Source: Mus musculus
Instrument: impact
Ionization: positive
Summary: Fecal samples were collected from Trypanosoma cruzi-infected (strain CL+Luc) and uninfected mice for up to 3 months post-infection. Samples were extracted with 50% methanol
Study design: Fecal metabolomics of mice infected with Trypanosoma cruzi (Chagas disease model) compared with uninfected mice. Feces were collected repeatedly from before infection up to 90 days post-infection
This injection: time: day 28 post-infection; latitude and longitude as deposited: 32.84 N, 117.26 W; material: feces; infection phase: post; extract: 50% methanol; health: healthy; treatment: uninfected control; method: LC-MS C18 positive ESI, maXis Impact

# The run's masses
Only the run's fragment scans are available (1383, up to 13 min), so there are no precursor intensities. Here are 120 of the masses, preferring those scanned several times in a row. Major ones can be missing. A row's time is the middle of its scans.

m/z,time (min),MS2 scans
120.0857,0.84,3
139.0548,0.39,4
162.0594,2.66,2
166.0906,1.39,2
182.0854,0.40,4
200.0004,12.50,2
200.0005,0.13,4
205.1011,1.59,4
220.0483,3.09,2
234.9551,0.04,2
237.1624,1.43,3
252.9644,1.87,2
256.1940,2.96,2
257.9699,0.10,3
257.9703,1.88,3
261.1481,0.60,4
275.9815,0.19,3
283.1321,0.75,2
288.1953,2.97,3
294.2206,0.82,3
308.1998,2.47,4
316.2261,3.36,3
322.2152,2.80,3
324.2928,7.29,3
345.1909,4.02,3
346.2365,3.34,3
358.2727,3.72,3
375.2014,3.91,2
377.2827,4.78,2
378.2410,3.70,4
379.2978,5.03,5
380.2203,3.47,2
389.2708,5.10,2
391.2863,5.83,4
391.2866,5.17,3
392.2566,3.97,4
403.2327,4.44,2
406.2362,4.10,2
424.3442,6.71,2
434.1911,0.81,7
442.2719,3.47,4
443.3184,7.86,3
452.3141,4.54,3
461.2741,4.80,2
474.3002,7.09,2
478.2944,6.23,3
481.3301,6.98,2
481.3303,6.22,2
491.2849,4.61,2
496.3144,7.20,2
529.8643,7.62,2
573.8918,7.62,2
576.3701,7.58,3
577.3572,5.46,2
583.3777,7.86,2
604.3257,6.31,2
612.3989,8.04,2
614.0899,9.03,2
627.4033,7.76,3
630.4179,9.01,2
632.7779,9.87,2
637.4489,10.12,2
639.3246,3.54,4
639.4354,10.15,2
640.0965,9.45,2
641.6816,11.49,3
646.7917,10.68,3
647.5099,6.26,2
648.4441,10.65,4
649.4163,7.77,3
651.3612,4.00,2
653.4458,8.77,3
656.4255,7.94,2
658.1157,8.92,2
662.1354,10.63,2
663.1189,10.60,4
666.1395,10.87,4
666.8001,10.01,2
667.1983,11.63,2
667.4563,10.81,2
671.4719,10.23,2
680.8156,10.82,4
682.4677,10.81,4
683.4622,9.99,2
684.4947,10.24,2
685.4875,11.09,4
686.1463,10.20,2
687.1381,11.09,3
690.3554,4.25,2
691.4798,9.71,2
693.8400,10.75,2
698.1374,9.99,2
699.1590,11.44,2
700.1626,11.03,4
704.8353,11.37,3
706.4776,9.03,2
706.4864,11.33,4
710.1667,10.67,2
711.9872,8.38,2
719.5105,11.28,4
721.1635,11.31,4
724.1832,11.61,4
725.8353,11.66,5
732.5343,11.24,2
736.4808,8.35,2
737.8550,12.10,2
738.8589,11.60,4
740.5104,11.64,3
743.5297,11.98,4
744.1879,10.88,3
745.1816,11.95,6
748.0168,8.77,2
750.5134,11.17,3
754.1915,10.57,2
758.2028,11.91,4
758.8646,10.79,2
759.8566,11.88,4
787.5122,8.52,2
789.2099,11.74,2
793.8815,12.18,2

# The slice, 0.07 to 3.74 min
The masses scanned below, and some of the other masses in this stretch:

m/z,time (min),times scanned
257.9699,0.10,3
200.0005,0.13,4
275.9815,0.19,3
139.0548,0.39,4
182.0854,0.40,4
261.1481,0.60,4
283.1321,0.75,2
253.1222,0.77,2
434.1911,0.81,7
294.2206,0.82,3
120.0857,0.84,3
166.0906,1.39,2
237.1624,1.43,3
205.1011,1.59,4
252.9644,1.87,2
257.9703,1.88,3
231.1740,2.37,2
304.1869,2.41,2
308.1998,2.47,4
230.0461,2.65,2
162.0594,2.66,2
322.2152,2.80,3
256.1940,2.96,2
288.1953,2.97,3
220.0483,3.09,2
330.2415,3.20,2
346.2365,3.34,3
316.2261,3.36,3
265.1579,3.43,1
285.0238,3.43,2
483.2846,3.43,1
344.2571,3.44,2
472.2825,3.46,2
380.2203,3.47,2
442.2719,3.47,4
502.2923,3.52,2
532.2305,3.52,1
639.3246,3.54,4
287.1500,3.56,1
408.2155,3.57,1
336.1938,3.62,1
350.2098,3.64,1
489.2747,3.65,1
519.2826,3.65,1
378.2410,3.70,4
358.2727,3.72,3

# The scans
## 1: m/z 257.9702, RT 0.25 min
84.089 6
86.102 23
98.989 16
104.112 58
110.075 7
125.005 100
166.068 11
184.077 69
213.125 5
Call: Reads as inorganic or metal-containing ion. A better scan would help confirm this.

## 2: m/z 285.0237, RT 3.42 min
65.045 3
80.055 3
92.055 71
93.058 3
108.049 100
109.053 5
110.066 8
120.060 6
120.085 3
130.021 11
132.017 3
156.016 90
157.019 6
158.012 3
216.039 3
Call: [M+H]+ of C10H9ClN4O2S, probably Sulfachloropyridazine, Nc1ccc(S(=O)(=O)Nc2ccc(Cl)nn2)cc1. Much of the strong signal is not assigned to this ion.

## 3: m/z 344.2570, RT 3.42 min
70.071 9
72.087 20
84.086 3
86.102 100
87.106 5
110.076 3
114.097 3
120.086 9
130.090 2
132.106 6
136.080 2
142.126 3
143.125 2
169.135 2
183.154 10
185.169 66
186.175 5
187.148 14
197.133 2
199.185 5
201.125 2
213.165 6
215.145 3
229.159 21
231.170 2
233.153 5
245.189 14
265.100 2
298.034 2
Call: C17H34N3O4+; most likely C17H33N3O4 as [M+H]+. No structure assigned. Much of the strong signal is not assigned to this ion.

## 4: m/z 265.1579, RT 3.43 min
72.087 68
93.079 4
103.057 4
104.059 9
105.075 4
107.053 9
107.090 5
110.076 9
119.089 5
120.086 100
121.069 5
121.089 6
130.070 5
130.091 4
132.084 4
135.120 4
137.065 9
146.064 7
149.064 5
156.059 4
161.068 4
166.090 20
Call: The ion is C14H21N2O3+. Much of the strong signal is not assigned to this ion.

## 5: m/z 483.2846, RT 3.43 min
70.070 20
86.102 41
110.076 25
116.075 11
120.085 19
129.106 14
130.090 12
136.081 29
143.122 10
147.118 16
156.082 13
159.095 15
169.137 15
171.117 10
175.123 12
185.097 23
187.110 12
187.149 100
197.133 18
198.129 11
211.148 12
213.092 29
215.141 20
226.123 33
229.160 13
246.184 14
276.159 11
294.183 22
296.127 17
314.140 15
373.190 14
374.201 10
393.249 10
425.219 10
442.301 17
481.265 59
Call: Not annotated.

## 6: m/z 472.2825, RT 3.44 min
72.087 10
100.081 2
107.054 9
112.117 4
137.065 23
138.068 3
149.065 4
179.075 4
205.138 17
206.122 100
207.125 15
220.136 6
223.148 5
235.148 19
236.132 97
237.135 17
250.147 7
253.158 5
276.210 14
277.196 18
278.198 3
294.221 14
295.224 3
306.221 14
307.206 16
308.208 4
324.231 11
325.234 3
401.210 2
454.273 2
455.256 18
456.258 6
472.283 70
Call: Best ion formula, uncertain: C26H38N3O5+.
Peak formulas, by exact mass: 220.136: C13H18NO2+; 223.148: C17H19+; 235.148: C18H19+; 250.147: C14H20NO3+; 276.210: C16H26N3O+; 277.196: C21H25+; 324.231: C17H30N3O3+; 455.256: C26H35N2O5+ loss of NH3; 472.283: C26H38N3O5+ precursor
Structure candidates for C26H37N3O5 [M+H]+, most likely first: COc1cc(CCC(=O)NCCCN(CCCCN)C(=O)CCc2ccc(O)cc2)ccc1O (in silico) 0.07; COc1cc(CCC(=O)NCCCCNCCCNC(=O)CCc2ccc(O)cc2)ccc1O (in silico) 0.03; none of these 0.90

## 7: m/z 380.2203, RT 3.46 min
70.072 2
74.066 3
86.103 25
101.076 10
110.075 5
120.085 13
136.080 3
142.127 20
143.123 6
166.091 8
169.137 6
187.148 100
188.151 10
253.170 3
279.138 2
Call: C19H30N3O5+; most likely C19H29N3O5 as [M+H]+. No structure assigned.
Peak formulas, by exact mass: 187.148: C14H19+
Structure candidates for C19H29N3O5 [M+H]+, most likely first: Thr-Leu-Phe, CC(C)CC(NC(=O)C(N)C(C)O)C(=O)NC(Cc1ccccc1)C(=O)O 0.12; Thr-Ile-Phe, CCC(C)C(NC(=O)C(N)C(C)O)C(=O)NC(Cc1ccccc1)C(=O)O 0.11; none of these 0.77

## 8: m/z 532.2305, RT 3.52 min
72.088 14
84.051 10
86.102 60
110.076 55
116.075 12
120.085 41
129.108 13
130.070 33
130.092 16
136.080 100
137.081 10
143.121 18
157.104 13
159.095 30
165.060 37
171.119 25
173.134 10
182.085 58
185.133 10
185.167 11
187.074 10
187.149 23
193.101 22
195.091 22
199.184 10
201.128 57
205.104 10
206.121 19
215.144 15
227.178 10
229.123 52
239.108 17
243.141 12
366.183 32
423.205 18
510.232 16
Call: Unknown.

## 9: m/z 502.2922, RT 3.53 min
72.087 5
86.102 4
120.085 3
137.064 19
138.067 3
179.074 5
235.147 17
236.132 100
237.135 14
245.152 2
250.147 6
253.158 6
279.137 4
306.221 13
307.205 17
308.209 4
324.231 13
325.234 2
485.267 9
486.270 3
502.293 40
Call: Best ion formula, uncertain: C27H40N3O6+.
Peak formulas, by exact mass: 235.147: C13H19N2O2+; 253.158: C13H21N2O3+; 485.267: C27H37N2O6+ loss of NH3; 502.293: C27H40N3O6+ precursor
Structure candidates for C27H39N3O6 [M+H]+, most likely first: COc1cc(CCC(=O)NCCCN(CCCCN)C(=O)CCc2ccc(O)c(OC)c2)ccc1O (in silico) 0.09; COc1cc(CCC(=O)NCCCCNCCCNC(=O)CCc2ccc(O)c(OC)c2)ccc1O (in silico) 0.04; none of these 0.87

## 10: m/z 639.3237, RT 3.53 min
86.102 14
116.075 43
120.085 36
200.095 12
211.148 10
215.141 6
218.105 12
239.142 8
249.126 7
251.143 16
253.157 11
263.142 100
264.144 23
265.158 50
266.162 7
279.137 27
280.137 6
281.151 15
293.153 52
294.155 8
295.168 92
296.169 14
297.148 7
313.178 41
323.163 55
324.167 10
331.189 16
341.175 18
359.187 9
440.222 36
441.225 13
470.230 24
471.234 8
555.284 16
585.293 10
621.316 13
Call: Best ion formula, uncertain: C30H47N4O11+.
Peak formulas, by exact mass: 200.095: C9H14NO4+; 211.148: C16H19+; 215.141: C10H19N2O3+; 218.105: C9H16NO5+; 249.126: C13H17N2O3+; 253.157: C13H21N2O3+; 280.137: C18H18NO2+; 281.151: C14H21N2O4+; 295.168: C15H23N2O4+; 313.178: C15H25N2O5+; 323.163: C16H23N2O5+; 359.187: C21H27O5+; 585.293: C30H41N4O8+ loss of 3 H2O; 621.316: C30H45N4O10+ loss of H2O
Structure candidates for C30H46N4O11 [M+H]+, most likely first: CC(C)CC(NC(=O)C(NCC(=O)C(O)C(O)C(O)CO)C(C)O)C(=O)NC(Cc1ccccc1)C(=O)N1CCCC1C(=O)O (in silico) 0.14; none of these 0.86

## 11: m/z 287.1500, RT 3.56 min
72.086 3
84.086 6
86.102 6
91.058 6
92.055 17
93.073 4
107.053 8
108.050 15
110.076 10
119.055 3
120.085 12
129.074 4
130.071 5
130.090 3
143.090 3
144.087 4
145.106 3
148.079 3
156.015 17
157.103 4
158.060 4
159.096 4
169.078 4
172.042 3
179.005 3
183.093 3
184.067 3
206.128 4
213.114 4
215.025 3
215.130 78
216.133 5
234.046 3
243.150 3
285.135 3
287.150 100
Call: C12H24NaO6+; most likely C12H24O6 as [M+Na]+. No structure assigned. A better scan would help confirm this.
Peak formulas, by exact mass: 157.103: C12H13+; 213.114: C11H17O4+; 215.130: C11H19O4+; 287.150: C12H24NaO6+ precursor
Structure candidates for C12H24O6 [M+Na]+, most likely first: 3-[2-[2-(2-propoxyethoxy)ethoxy]ethoxy]propanoic acid, CCCOCCOCCOCCOCCC(=O)O 0.39; none of these 0.61

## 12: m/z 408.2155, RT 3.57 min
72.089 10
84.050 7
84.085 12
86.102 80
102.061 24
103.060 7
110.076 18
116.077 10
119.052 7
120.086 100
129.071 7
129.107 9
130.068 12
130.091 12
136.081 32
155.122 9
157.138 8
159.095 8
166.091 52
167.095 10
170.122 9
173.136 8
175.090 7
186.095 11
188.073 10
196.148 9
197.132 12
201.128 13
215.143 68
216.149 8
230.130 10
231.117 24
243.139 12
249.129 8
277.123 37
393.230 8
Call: The ion is C20H30N3O6+. A better scan would help confirm this.

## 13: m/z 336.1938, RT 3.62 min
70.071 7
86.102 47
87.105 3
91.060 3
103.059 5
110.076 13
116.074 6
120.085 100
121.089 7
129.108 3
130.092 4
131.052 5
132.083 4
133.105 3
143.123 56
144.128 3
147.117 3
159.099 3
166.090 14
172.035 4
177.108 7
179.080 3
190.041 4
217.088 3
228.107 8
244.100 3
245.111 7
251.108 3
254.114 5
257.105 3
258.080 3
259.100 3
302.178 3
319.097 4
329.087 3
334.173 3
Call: The ion is C17H26N3O4+. Much of the strong signal is not assigned to this ion.

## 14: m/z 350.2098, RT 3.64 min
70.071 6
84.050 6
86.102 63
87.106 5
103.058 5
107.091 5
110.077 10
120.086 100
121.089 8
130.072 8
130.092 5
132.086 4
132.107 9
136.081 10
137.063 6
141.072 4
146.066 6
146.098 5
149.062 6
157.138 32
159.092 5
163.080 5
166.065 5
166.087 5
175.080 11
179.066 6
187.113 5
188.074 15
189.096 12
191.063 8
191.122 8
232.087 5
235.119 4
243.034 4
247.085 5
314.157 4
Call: The ion is C18H28N3O4+. Much of the strong signal is not assigned to this ion.

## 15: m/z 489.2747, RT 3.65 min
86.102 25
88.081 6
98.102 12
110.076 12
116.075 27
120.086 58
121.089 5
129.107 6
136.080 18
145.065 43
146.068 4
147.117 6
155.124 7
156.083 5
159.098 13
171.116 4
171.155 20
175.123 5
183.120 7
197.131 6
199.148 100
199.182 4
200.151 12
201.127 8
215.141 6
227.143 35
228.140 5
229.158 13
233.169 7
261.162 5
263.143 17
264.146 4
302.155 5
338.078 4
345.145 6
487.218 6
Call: Best ion formula, uncertain: C25H37N4O6+.
Peak formulas, by exact mass: 145.065: C10H9O+; 147.117: C11H15+; 171.116: C13H15+; 175.123: C11H15N2+; 183.120: C14H15+; 197.131: C10H17N2O2+; 199.148: C15H19+; 199.182: C11H23N2O+; 215.141: C10H19N2O3+; 228.140: C15H18NO+; 261.162: C15H21N2O2+; 345.145: C18H21N2O5+

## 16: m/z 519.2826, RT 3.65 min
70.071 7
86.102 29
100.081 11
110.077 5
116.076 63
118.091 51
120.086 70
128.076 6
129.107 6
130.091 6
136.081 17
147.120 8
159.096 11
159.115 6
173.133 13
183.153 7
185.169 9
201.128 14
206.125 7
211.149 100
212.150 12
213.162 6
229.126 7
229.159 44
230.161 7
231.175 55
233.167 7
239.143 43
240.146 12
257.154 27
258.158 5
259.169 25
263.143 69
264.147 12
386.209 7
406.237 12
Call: C26H39N4O7+; most likely C26H38N4O7 as [M+H]+. No structure assigned. Likely class: Carboxylic acids and derivatives.
Peak formulas, by exact mass: 159.115: C7H15N2O2+; 173.133: C13H17+; 201.128: C14H17O+; 211.149: C16H19+; 213.162: C11H21N2O2+; 231.175: C16H23O+; 233.167: C14H21N2O+; 386.209: C21H28N3O4+; 406.237: C21H32N3O5+

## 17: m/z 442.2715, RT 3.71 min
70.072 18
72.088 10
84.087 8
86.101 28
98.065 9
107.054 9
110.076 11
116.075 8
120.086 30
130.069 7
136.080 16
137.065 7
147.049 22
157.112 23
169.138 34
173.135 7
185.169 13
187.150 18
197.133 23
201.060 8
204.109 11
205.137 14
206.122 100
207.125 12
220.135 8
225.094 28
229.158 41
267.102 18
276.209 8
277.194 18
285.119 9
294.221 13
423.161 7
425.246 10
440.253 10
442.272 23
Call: Best ion formula, uncertain: C25H36N3O4+. A better scan would help confirm this.

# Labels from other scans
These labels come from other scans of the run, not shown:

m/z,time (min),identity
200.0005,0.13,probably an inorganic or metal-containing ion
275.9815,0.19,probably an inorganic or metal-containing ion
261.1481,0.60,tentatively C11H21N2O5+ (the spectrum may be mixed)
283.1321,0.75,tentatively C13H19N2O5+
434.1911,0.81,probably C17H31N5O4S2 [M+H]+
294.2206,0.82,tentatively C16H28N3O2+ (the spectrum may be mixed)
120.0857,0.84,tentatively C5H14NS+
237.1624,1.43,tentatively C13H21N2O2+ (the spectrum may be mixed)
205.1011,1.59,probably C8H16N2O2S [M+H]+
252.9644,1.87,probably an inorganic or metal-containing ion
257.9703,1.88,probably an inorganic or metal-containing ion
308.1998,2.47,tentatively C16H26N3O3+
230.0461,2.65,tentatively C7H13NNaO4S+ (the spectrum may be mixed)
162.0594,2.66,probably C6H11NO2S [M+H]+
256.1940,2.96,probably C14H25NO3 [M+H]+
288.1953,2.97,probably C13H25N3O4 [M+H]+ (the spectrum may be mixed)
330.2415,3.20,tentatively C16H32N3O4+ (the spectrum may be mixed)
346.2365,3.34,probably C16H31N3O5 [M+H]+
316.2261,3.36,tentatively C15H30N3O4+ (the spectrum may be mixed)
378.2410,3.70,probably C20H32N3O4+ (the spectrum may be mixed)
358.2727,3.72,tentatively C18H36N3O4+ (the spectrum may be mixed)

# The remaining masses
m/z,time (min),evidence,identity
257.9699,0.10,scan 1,probably an inorganic or metal-containing ion
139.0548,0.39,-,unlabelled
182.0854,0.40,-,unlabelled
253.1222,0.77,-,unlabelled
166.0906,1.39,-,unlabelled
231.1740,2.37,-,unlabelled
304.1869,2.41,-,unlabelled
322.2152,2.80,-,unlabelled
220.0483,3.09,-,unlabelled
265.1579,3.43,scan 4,probably C14H21N2O3+ (the spectrum may be mixed)
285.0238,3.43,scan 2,"likely Sulfachloropyridazine, C10H9ClN4O2S [M+H]+ (the spectrum may be mixed), often an added standard"
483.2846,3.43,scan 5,unlabelled
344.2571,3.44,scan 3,probably C17H33N3O4 [M+H]+ (the spectrum may be mixed)
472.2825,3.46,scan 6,tentatively C26H38N3O5+
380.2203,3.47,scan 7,probably C19H29N3O5 [M+H]+
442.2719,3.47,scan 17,tentatively C25H36N3O4+
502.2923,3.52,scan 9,tentatively C27H40N3O6+
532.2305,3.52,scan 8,unlabelled
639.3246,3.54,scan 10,tentatively C30H47N4O11+
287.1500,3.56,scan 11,"probably C12H24O6 [M+Na]+, in a PEG-type series, so probably a contaminant"
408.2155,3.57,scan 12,probably C20H30N3O6+
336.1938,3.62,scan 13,probably C17H26N3O4+ (the spectrum may be mixed)
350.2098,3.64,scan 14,probably C18H28N3O4+ (the spectrum may be mixed)
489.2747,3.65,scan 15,tentatively C25H37N4O6+
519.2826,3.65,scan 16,probably C26H38N4O7 [M+H]+